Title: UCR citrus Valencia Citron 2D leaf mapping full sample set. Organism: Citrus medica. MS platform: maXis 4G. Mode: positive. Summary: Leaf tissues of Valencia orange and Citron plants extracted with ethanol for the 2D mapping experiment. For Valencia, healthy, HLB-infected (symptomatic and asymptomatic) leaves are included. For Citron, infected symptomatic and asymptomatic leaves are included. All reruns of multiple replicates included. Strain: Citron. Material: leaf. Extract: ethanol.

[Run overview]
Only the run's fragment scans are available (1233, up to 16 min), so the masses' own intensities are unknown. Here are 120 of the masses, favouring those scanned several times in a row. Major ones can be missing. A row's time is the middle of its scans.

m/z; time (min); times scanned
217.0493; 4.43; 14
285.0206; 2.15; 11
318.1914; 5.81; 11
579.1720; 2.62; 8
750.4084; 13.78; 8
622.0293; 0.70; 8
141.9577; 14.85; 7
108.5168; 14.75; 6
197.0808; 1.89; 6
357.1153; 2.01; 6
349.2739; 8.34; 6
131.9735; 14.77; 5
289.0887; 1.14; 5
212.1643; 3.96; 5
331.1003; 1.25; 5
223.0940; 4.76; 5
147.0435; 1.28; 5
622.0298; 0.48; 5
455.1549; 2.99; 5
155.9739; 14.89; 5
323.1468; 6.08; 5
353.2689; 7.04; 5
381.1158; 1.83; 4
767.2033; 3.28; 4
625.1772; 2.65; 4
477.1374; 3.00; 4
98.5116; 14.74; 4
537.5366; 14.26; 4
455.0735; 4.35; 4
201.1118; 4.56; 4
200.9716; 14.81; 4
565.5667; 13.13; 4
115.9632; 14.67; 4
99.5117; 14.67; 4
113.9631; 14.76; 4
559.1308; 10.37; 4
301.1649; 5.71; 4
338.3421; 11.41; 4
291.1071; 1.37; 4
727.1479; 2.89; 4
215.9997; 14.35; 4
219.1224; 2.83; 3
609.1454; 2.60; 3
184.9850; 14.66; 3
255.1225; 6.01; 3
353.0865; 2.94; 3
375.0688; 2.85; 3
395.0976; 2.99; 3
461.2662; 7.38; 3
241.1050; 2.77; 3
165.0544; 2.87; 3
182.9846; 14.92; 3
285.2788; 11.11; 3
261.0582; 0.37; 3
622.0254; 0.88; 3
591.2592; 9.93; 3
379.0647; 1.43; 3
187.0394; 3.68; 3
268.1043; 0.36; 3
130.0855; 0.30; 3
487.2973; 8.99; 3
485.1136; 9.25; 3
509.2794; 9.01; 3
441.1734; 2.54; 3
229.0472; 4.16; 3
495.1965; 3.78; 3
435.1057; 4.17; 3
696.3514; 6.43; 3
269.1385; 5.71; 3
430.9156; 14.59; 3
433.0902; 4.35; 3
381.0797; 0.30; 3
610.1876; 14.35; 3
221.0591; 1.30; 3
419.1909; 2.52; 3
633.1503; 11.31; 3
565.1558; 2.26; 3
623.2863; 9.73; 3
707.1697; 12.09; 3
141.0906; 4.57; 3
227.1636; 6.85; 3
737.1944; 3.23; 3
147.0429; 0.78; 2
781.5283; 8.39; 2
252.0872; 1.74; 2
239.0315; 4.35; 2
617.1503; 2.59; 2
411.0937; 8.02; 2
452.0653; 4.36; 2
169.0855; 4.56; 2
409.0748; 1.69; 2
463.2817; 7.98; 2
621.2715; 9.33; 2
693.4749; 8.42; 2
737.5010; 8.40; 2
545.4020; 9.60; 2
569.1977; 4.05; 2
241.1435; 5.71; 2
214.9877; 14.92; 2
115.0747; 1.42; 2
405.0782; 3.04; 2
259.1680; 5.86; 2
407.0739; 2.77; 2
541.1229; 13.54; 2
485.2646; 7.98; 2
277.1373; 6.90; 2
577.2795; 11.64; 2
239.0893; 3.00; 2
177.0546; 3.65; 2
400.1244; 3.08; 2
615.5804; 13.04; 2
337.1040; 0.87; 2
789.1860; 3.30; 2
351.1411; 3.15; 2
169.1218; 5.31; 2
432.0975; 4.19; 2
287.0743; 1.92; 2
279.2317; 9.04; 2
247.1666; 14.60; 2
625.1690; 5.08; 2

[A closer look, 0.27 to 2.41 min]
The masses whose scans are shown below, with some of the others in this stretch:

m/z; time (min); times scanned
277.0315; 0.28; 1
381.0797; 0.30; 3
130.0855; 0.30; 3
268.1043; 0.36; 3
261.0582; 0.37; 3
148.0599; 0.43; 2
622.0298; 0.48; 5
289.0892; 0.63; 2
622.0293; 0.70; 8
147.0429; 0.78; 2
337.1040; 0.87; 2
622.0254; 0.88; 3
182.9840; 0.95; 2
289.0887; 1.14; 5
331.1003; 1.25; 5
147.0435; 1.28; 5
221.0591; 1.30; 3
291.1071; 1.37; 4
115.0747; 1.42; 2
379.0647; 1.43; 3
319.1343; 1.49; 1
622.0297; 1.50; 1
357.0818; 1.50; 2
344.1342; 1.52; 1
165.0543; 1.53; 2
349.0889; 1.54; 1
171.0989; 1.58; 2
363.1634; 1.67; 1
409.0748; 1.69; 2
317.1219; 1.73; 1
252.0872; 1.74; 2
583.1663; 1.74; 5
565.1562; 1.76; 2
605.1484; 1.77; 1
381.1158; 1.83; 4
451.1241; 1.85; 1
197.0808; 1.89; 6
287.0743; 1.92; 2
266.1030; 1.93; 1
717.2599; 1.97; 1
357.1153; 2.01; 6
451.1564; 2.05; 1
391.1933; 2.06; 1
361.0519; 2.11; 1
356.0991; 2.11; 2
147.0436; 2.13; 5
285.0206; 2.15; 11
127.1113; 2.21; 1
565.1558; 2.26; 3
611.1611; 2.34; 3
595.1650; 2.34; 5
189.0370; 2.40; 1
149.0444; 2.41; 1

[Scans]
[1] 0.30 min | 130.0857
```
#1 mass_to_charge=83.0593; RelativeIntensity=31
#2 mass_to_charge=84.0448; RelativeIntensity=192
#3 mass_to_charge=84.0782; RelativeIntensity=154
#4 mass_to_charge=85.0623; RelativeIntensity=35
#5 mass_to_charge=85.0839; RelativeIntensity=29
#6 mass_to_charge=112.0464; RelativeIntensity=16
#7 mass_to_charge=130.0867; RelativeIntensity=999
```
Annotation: Ion formula C6H12NO2+; adduct and structure open. This scan alone may not settle the call.

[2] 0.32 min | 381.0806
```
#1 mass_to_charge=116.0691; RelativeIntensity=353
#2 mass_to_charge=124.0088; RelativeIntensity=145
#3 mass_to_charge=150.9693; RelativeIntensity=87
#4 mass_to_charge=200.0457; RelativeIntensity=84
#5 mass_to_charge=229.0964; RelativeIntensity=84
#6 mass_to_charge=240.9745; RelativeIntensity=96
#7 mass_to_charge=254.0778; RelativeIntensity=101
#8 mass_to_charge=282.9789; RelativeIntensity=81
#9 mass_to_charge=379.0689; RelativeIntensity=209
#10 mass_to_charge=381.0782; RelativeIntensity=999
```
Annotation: No confident formula. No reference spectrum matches.

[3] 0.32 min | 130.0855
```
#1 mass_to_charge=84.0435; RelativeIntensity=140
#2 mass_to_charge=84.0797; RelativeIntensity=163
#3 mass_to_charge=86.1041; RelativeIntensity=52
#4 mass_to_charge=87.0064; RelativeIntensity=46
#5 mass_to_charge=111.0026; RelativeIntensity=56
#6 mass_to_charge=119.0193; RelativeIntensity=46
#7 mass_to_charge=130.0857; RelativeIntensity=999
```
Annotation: Likely formula C6H11NO2 ([M+H]+, ion C6H12NO2+). Estimated probability 0.81.
Assigned peaks: 84.0435: C4H6NO+ loss of C2H6O; 84.0797: C5H10N+ loss of CH2O2; 130.0857: C6H12NO2+ precursor
Structure candidates for C6H11NO2 [M+H]+, most likely first: cycloleucine, NC1(C(=O)O)CCCC1, p=13%; none of these, p=87%

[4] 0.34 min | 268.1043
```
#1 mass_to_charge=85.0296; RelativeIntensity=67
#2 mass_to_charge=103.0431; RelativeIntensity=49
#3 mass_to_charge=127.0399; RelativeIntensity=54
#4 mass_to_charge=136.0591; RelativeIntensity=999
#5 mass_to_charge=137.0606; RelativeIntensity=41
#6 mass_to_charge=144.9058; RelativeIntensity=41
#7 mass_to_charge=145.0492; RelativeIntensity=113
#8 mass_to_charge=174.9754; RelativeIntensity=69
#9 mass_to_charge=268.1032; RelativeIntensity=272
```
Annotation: Likely Adenosine, Nc1ncnc2c1ncn2C1OC(CO)C(O)C1O (C10H13N5O4, [M+H]+). Estimated probability 0.79.
Assigned peaks: 127.0399: C6H7O3+ loss of C4H7N5O; 136.0591: C4H10NO4+ loss of C6H4N4; 268.1032: C10H14N5O4+ precursor
Structure candidates for C10H13N5O4 [M+H]+, most likely first: Adenosine, Nc1ncnc2c1ncn2C1OC(CO)C(O)C1O, p=79%; none of these, p=21%

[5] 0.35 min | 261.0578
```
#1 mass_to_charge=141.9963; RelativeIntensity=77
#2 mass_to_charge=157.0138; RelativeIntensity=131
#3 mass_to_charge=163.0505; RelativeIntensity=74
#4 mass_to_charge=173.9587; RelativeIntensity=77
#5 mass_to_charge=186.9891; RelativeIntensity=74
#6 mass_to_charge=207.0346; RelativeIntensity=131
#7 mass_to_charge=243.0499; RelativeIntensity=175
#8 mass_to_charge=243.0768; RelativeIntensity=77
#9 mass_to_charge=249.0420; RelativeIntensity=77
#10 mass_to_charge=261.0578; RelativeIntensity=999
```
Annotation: Best ion formula, uncertain: C8H14NaO8+. This scan alone may not settle the call.

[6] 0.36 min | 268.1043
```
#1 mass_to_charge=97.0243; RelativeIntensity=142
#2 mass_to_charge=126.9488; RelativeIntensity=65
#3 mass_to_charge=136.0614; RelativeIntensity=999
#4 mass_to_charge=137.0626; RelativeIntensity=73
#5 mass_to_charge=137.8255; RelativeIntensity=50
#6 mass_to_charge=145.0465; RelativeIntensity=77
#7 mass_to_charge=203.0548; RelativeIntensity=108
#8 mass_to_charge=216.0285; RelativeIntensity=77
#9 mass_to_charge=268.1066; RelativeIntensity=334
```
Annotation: Likely formula C10H13N5O4 ([M+H]+, ion C10H14N5O4+). Estimated probability 0.72.
Assigned peaks: 136.0614: C5H6N5+ loss of C5H8O4; 203.0548: C9H7N4O2+
Structure candidates for C10H13N5O4 [M+H]+, most likely first: 2-(6-aminopurin-9-yl)-5-methoxyoxolane-3,4-diol, COC1OC(n2cnc3c(N)ncnc32)C(O)C1O, p=17%; Adenosine, Nc1ncnc2c1ncn2C1OC(CO)C(O)C1O, p=14%; none of these, p=69%

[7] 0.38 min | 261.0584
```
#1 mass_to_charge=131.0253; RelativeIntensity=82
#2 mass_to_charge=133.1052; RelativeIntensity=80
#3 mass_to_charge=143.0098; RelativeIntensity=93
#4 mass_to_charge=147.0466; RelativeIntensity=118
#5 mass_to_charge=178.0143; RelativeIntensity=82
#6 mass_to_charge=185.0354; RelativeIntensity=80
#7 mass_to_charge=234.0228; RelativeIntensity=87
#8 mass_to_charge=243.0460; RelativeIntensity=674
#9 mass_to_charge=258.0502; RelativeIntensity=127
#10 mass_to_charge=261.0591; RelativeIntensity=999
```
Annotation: Best ion formula, uncertain: C8H14NaO8+. This scan alone may not settle the call.

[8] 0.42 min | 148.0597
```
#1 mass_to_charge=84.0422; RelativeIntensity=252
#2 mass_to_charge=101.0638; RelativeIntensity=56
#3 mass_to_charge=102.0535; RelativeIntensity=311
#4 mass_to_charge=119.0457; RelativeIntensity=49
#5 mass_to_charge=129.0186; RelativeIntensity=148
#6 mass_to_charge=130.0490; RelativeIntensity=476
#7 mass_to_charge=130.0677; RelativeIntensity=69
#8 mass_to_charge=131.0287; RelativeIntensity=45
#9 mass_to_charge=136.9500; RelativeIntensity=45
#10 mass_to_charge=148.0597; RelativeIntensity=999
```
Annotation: Likely glutamic acid, NC(CCC(=O)O)C(=O)O (C5H9NO4, [M+H]+). This scan alone may not settle the call. Estimated probability 0.82.
Assigned peaks: 102.0535: C4H8NO2+ loss of CH2O2; 130.0490: C5H8NO3+ loss of H2O; 148.0597: C5H10NO4+ precursor
Structure candidates for C5H9NO4 [M+H]+, most likely first: glutamic acid, NC(CCC(=O)O)C(=O)O, p=82%; none of these, p=18%

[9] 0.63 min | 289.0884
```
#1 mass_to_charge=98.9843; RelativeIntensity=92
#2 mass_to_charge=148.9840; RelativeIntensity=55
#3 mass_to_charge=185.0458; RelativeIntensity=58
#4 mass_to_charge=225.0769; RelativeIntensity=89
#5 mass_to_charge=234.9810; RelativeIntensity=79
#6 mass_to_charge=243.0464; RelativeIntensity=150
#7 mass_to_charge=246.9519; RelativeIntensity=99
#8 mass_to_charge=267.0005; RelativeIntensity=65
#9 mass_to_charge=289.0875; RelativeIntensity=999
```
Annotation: Best ion formula, uncertain: C10H18NaO8+. This scan alone may not settle the call.

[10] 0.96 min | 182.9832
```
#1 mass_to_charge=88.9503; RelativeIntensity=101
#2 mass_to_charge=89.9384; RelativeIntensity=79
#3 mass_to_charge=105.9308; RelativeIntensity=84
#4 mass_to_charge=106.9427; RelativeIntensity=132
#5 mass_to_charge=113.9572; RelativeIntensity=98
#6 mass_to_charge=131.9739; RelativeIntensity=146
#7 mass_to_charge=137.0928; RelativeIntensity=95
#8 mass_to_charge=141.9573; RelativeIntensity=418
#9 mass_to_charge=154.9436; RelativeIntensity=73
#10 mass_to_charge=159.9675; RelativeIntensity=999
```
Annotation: Likely inorganic or metal-containing ion. Estimated probability 0.80.

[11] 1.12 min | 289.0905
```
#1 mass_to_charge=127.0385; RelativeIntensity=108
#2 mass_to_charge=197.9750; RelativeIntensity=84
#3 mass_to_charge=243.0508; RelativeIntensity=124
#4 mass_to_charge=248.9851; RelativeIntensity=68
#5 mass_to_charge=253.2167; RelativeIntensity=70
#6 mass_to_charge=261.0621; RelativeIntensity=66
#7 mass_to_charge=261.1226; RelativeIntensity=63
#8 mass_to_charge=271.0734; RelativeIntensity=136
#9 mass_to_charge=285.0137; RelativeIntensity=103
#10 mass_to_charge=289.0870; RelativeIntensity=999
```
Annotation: Losses from the precursor: C6H10O5 to 127.0385. No confident formula. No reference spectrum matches.

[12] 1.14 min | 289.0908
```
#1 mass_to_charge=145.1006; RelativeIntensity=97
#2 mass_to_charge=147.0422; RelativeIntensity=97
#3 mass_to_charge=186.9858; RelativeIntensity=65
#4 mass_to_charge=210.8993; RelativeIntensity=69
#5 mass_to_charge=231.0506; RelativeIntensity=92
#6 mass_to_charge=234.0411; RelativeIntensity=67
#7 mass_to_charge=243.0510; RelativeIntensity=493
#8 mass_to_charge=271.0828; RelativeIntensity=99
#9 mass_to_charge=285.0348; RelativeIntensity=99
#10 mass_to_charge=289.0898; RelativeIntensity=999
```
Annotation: No confident formula. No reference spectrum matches.

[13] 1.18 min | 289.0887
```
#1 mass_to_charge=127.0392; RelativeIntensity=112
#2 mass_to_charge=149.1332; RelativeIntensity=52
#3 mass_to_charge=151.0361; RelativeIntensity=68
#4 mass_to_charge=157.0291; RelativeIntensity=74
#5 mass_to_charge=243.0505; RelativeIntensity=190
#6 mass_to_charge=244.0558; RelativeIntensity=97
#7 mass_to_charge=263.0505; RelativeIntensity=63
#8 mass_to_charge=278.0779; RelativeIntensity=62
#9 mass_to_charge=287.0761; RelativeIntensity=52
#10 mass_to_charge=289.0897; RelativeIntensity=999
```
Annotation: No confident formula. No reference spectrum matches.

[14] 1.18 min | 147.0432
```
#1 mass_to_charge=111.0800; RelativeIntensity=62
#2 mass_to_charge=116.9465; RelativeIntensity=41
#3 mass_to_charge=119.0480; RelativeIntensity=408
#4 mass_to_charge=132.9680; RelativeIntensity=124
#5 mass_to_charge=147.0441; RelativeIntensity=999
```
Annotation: Best ion formula, uncertain: C9H7O2+. Estimated probability 0.76.
Assigned peaks: 119.0480: C8H7O+ loss of CO; 147.0441: C9H7O2+ precursor

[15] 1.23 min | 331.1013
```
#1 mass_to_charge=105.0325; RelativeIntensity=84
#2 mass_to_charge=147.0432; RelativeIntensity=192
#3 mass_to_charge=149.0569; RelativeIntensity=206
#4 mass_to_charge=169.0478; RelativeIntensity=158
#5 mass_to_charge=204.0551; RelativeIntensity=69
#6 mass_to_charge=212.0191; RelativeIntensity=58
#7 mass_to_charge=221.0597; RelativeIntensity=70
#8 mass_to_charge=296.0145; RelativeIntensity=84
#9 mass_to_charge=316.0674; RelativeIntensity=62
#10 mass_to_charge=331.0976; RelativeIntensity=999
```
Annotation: Losses from the precursor: C6H10O5 to 169.0478. No confident formula. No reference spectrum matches.

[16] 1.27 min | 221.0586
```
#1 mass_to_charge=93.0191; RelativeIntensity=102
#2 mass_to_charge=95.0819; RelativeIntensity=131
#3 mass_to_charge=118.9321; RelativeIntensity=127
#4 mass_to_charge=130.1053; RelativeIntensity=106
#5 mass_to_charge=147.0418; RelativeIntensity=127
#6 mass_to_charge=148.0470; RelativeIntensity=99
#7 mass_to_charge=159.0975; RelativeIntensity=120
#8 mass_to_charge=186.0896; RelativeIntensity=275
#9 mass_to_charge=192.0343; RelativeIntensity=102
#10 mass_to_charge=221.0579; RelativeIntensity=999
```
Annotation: Best ion formula, uncertain: C10H10ClN4+. This scan alone may not settle the call.

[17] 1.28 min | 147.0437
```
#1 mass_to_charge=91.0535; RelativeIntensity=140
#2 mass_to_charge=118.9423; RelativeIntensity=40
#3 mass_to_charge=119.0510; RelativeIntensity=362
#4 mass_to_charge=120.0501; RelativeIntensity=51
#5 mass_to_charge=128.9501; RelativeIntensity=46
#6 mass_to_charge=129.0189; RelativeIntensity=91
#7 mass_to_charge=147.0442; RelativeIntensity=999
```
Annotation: Ion formula C9H7O2+; adduct and structure open. This scan alone may not settle the call.

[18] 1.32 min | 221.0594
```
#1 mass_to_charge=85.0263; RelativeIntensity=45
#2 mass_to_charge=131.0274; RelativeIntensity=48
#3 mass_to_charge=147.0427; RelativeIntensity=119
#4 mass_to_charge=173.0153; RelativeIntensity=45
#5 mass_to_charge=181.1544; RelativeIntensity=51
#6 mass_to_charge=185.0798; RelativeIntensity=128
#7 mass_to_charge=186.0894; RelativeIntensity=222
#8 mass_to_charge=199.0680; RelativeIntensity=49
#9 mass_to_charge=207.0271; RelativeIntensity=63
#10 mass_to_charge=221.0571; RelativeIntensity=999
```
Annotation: Ion formula C10H10ClN4+; adduct and structure open. This scan alone may not settle the call.

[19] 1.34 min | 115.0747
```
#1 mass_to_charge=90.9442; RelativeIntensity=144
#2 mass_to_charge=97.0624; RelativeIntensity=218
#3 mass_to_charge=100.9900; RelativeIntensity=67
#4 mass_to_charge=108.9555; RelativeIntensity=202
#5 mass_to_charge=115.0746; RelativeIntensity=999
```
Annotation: Ion formula C6H11O2+; adduct and structure open. This scan alone may not settle the call.

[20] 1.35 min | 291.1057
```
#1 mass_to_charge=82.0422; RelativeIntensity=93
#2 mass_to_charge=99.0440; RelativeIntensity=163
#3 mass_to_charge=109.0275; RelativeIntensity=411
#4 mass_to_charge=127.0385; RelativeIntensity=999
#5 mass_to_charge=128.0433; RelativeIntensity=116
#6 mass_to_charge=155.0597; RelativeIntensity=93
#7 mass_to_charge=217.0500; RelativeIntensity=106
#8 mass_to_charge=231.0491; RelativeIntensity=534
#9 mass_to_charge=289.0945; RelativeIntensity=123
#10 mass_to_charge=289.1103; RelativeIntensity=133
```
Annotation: Ion formula C12H19O8+; adduct and structure open. Estimated probability 1.00.
Assigned peaks: 99.0440: C5H7O2+ loss of C7H12O6; 109.0275: C6H5O2+ loss of C6H14O6; 127.0385: C6H7O3+ loss of C6H12O5; 231.0491: C9H11O7+ loss of C3H8O
Structure candidates for C12H20O9 [M+H-H2O]+, most likely first: CC(C)OC1OC(COC(=O)CC(=O)O)C(O)C(O)C1O (in silico), p=18%; none of these, p=82%

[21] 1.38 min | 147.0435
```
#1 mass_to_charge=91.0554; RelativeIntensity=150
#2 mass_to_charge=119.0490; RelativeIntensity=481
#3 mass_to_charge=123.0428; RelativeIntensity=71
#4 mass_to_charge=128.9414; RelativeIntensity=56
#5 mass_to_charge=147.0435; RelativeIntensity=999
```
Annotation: Ion formula C9H7O2+; adduct and structure open. Estimated probability 1.00.
Assigned peaks: 119.0490: C8H7O+ loss of CO; 147.0435: C9H7O2+ precursor

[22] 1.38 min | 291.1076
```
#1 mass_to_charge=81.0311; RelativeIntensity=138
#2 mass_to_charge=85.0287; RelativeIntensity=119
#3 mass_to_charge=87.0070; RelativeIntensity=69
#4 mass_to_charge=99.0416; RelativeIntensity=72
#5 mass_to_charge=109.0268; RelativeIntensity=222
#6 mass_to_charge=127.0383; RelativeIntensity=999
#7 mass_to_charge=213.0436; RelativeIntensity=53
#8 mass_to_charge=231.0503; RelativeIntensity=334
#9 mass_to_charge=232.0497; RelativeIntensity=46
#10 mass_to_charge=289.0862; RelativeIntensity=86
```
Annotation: Ion formula C12H19O8+; adduct and structure open. Estimated probability 1.00. Likely class: Organooxygen compounds.
Assigned peaks: 85.0287: C4H5O2+; 87.0070: C3H3O3+; 109.0268: C6H5O2+ loss of C6H14O6; 127.0383: C6H7O3+ loss of C6H12O5; 231.0503: C9H11O7+ loss of C3H8O
Structure candidates for C12H20O9 [M+H-H2O]+, most likely first: CC(C)OC1OC(COC(=O)CC(=O)O)C(O)C(O)C1O (in silico), p=18%; none of these, p=82%

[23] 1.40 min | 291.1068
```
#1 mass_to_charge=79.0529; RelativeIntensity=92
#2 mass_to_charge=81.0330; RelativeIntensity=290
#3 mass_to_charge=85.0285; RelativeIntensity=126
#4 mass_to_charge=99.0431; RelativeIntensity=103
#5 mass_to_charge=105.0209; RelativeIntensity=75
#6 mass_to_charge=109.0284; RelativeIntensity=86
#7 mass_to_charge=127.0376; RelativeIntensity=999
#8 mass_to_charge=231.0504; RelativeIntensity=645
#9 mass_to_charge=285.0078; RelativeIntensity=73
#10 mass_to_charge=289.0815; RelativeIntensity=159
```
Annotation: Ion formula C12H19O8+; adduct and structure open. Estimated probability 1.00. Likely class: Organooxygen compounds.
Assigned peaks: 79.0529: C6H7+; 81.0330: C5H5O+; 85.0285: C4H5O2+; 99.0431: C5H7O2+ loss of C7H12O6; 109.0284: C6H5O2+ loss of C6H14O6; 127.0376: C6H7O3+ loss of C6H12O5; 231.0504: C9H11O7+ loss of C3H8O
Structure candidates for C12H20O9 [M+H-H2O]+, most likely first: CC(C)OC1OC(COC(=O)CC(=O)O)C(O)C(O)C1O (in silico), p=18%; none of these, p=82%

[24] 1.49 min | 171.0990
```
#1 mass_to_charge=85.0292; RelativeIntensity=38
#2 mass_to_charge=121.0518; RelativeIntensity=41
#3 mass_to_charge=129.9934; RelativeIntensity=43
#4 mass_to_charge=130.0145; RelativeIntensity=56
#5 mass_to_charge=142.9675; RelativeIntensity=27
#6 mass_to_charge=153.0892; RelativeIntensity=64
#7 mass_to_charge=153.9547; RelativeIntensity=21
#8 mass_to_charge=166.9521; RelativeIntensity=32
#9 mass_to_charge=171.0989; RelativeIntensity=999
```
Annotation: Ion formula C7H16NaO3+; adduct and structure open. Another ion of the same compound would help confirm this.

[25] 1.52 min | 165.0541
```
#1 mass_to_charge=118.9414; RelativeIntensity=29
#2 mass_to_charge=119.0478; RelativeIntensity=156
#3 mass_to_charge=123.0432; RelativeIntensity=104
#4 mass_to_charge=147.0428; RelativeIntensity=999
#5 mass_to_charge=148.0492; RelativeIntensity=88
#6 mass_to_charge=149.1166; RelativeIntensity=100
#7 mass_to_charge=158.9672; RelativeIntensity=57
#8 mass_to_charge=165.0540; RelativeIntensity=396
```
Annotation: Ion formula C9H9O3+; adduct and structure open. Estimated probability 1.00. Likely class: Cinnamic acids and derivatives.
Assigned peaks: 119.0478: C8H7O+ loss of CH2O2; 123.0432: C7H7O2+ loss of C2H2O; 147.0428: C9H7O2+ loss of H2O; 165.0540: C9H9O3+ precursor

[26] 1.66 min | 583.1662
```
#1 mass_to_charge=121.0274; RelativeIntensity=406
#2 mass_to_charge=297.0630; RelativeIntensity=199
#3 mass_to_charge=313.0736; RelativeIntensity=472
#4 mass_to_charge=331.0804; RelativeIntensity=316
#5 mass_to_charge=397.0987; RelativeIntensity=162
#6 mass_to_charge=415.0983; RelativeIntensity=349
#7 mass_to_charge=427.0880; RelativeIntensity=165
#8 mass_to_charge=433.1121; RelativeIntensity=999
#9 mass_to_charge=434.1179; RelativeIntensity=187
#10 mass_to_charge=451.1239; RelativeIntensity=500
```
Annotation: Likely formula C26H30O15 ([M+H]+, ion C26H31O15+). Estimated probability 0.92.
Assigned peaks: 121.0274: C7H5O2+; 313.0736: C10H17O11+; 331.0804: C17H15O7+; 397.0987: C14H21O13+ loss of C12H10O2; 415.0983: C21H19O9+ loss of C5H12O6; 427.0880: C18H19O12+ loss of C8H12O3; 433.1121: C21H21O10+ loss of C5H10O5; 451.1239: C21H23O11+ loss of C5H8O4

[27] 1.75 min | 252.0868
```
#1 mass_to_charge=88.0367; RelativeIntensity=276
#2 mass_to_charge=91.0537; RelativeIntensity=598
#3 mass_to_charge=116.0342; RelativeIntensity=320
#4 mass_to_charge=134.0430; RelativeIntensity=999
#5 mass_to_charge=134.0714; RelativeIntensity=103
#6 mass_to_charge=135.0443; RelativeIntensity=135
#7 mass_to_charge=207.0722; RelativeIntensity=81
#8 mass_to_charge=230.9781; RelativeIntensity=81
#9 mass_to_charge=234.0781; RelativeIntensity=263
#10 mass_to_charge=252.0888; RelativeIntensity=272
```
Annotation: Tentative: Phenylacetylaspartic acid (C12H13NO5, [M+H]+), O=C(O)CC(NC(=O)Cc1ccccc1)C(=O)O, or a close isomer.
Assigned peaks: 91.0537: C7H7+ loss of C5H7NO5; 116.0342: C4H6NO3+ loss of C8H8O2; 134.0430: C4H8NO4+ loss of C8H6O; 252.0888: C12H14NO5+ precursor

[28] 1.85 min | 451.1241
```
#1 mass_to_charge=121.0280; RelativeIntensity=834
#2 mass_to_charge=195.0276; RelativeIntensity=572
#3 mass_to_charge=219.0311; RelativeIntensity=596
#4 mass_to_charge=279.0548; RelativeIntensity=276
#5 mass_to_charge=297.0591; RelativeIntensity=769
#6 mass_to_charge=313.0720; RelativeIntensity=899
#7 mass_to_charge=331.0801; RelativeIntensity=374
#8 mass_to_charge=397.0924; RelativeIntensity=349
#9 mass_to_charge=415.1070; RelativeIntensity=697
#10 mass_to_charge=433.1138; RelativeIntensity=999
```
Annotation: Likely formula C21H22O11 ([M+H]+, ion C21H23O11+). Estimated probability 0.98.
Assigned peaks: 121.0280: C7H5O2+; 195.0276: C9H7O5+; 297.0591: C13H13O8+ loss of C8H10O3; 313.0720: C17H13O6+ loss of C4H10O5; 331.0801: C17H15O7+ loss of C4H8O4; 397.0924: C21H17O8+ loss of 3 H2O; 433.1138: C21H21O10+ loss of H2O
Structure candidates for C21H22O11 [M+H]+, most likely first: 6C-glucosyl-2-hydroxynaringenin, O=C(CC(=O)c1c(O)cc(O)c(C2OC(CO)C(O)C(O)C2O)c1O)c1ccc(O)cc1, p=41%; O=C1CC(O)(c2ccc(O)cc2)Oc2c1c(O)cc(O)c2C1OC(CO)C(O)C(O)C1O, p=8%; none of these, p=51%

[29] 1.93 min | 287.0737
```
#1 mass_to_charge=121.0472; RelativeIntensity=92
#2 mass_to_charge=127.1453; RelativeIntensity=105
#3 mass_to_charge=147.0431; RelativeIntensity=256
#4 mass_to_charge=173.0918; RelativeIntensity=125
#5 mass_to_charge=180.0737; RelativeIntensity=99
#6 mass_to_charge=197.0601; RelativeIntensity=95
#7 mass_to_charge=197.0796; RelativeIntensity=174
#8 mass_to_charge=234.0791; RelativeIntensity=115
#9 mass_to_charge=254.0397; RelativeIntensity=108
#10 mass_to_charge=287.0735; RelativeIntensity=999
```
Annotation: No confident formula. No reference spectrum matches.

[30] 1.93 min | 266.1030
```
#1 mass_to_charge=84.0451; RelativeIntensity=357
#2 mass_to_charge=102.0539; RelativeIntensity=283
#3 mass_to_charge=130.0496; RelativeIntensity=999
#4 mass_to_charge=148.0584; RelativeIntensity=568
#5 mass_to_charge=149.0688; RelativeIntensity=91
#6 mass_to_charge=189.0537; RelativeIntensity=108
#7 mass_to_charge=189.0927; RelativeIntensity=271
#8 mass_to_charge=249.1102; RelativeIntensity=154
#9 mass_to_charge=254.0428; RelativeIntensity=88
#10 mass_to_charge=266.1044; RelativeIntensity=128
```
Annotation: Likely formula C13H15NO5 ([M+H]+, ion C13H16NO5+). Estimated probability 0.97.
Assigned peaks: 84.0451: C4H6NO+ loss of C9H10O4; 102.0539: C4H8NO2+ loss of C9H8O3; 130.0496: C5H8NO3+ loss of C8H8O2; 189.0537: C11H9O3+ loss of C2H7NO2; 266.1044: C13H16NO5+ precursor
Structure candidates for C13H15NO5 [M+H]+, most likely first: N-Phenylacetylglutamic acid, O=C(O)CCC(NC(=O)Cc1ccccc1)C(=O)O, p=23%; none of these, p=77%

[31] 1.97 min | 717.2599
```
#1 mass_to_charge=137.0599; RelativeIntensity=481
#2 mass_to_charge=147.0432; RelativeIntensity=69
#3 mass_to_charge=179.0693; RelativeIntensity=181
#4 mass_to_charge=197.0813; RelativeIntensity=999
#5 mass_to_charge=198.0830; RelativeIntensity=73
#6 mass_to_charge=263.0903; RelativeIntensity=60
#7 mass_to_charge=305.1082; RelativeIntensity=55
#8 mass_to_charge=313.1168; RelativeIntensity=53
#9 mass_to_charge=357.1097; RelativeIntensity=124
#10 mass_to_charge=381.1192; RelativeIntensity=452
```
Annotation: Ion formula C32H45O18+; adduct and structure open. Estimated probability 0.99.
Assigned peaks: 137.0599: C8H9O2+; 147.0432: C9H7O2+; 179.0693: C10H11O3+; 197.0813: C10H13O4+; 263.0903: C14H15O5+; 305.1082: C9H21O11+; 357.1097: C23H17O4+; 381.1192: C18H21O9+

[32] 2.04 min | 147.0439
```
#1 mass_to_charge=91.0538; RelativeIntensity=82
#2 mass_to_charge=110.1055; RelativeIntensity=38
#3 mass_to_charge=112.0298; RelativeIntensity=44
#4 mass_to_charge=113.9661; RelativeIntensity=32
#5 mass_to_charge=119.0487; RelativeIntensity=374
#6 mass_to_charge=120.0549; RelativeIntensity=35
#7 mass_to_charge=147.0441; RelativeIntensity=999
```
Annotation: Ion formula C9H7O2+; adduct and structure open. Estimated probability 1.00.
Assigned peaks: 91.0538: C7H7+ loss of C2O2; 119.0487: C8H7O+ loss of CO; 147.0441: C9H7O2+ precursor

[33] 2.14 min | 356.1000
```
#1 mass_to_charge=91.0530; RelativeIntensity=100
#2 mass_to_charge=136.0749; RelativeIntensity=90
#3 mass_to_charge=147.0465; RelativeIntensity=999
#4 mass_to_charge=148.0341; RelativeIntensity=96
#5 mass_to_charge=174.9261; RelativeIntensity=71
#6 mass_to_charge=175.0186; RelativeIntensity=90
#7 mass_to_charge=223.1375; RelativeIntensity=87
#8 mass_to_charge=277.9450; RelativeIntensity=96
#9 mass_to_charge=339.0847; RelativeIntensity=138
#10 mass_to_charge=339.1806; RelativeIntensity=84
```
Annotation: Best ion formula, uncertain: C15H18NO9+. This scan alone may not settle the call. Much of the strong signal is not assigned to this ion.

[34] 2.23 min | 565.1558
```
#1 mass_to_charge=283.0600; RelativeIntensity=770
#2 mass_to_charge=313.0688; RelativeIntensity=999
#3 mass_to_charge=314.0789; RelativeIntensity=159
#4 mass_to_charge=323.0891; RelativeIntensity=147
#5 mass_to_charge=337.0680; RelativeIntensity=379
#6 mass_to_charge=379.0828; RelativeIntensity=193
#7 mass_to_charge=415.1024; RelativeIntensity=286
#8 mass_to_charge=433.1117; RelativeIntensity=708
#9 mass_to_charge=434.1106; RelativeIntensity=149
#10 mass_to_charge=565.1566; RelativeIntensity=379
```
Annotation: Likely formula C26H28O14 ([M+H]+, ion C26H29O14+). Estimated probability 0.91.
Assigned peaks: 283.0600: C16H11O5+; 313.0688: C17H13O6+; 323.0891: C19H15O5+; 337.0680: C19H13O6+; 379.0828: C14H19O12+ loss of C12H10O2; 415.1024: C21H19O9+ loss of C5H10O5; 433.1117: C21H21O10+ loss of C5H8O4; 565.1566: C26H29O14+ precursor
Structure candidates for C26H28O14 [M+H]+, most likely first: O=c1cc(-c2ccc(O)cc2)oc2c(C3OC(CO)C(O)C(O)C3OC3OCC(O)C(O)C3O)c(O)cc(O)c12, p=33%; Isovitexin 2''-O-arabinoside, O=c1cc(-c2ccc(O)cc2)oc2cc(O)c(C3OC(CO)C(O)C(O)C3OC3OCC(O)C(O)C3O)c(O)c12, p=13%; none of these, p=54%

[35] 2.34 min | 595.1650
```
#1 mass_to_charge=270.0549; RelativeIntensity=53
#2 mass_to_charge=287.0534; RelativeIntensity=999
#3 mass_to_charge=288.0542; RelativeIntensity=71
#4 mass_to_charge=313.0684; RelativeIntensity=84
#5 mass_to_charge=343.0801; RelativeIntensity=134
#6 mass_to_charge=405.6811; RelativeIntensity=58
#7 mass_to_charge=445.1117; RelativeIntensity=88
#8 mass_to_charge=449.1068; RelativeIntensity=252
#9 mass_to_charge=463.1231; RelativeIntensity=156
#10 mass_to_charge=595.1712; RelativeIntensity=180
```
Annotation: Ion formula C27H31O15+; adduct and structure open. Estimated probability 0.98.
Assigned peaks: 287.0534: C15H11O6+; 313.0684: C17H13O6+; 343.0801: C18H15O7+; 445.1117: C22H21O10+ loss of C5H10O5; 449.1068: C21H21O11+ loss of C6H10O4; 463.1231: C22H23O11+ loss of C5H8O4

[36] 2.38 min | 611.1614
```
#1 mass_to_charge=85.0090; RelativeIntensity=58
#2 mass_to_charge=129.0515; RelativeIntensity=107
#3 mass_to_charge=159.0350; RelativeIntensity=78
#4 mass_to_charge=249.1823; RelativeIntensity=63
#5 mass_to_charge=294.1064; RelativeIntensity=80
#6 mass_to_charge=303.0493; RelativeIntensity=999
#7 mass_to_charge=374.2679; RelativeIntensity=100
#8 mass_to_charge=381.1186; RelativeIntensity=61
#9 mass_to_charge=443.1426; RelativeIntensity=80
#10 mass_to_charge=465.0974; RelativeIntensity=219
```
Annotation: Ion formula C27H31O16+; adduct and structure open. Estimated probability 1.00. Likely class: Flavonoids.
Assigned peaks: 249.1823: C16H25O2+; 303.0493: C15H11O7+; 381.1186: C18H21O9+

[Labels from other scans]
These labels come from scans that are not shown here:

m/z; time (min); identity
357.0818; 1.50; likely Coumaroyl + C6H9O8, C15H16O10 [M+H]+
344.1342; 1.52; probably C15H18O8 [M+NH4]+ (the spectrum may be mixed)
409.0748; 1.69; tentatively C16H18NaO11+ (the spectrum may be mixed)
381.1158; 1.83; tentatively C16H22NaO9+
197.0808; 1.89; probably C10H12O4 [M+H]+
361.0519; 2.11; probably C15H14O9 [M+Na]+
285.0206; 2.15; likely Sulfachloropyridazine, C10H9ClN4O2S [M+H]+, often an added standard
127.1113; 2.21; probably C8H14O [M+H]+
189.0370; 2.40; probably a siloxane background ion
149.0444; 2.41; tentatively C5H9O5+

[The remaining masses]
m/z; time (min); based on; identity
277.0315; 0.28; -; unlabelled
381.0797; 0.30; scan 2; unlabelled
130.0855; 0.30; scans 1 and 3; probably C6H11NO2 [M+H]+
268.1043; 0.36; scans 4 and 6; likely Adenosine, C10H13N5O4 [M+H]+
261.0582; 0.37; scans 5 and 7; tentatively C8H14NaO8+
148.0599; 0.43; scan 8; likely glutamic acid, C5H9NO4 [M+H]+
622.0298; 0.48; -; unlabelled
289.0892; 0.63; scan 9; tentatively C10H18NaO8+
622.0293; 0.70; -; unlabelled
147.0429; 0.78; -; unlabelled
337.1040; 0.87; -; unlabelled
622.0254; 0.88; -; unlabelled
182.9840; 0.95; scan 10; probably an inorganic or metal-containing ion
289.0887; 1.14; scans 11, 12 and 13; unlabelled
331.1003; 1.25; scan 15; unlabelled
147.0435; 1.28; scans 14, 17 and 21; tentatively C9H7O2+
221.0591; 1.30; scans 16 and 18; tentatively C10H10ClN4+
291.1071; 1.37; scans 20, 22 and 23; C12H19O8+
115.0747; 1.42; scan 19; probably C6H11O2+
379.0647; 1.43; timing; probably [M+Na]+ of the molecule that gives 357.0818 (likely Coumaroyl + C6H9O8)
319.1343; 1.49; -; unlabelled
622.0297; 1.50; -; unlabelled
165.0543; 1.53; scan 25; C9H9O3+
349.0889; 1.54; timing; probably [M+Na]+ of the molecule that gives 344.1342 (C15H18O8)
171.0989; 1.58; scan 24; probably C7H16NaO3+
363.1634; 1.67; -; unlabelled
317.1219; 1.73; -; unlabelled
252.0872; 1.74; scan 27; tentatively Phenylacetylaspartic acid or an isomer, C12H13NO5 [M+H]+
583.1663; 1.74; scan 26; probably C26H30O15 [M+H]+
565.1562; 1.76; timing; probably [M+H-H2O]+ of the molecule that gives 583.1663 (C26H30O15)
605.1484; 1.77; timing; probably [M+Na]+ of the molecule that gives 583.1663 (C26H30O15)
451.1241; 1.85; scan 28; probably C21H22O11 [M+H]+
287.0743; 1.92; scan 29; unlabelled
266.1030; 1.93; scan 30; probably C13H15NO5 [M+H]+
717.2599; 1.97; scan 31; C32H45O18+
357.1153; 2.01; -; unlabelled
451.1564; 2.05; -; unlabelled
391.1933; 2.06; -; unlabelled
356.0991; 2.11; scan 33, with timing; probably [M+NH4]+ of the molecule that gives 361.0519 (C15H14O9)
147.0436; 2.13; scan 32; C9H7O2+
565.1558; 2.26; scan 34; probably C26H28O14 [M+H]+
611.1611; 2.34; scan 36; C27H31O16+
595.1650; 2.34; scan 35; C27H31O15+

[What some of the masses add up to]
- At 1.50 min, 2 masses probably come from one molecule, likely Coumaroyl + C6H9O8 (C15H16O10): 357.0818 [M+H]+ and 379.0647 [M+Na]+.
- At 1.52 min, 2 masses probably come from one molecule, C15H18O8: 344.1342 [M+NH4]+ and 349.0889 [M+Na]+.
- At 1.74 min, 3 masses probably come from one molecule, C26H30O15: 583.1663 [M+H]+, 605.1484 [M+Na]+ and 565.1562 [M+H-H2O]+.
- At 2.11 min, 2 masses probably come from one molecule, C15H14O9: 361.0519 [M+Na]+ and 356.0991 [M+NH4]+.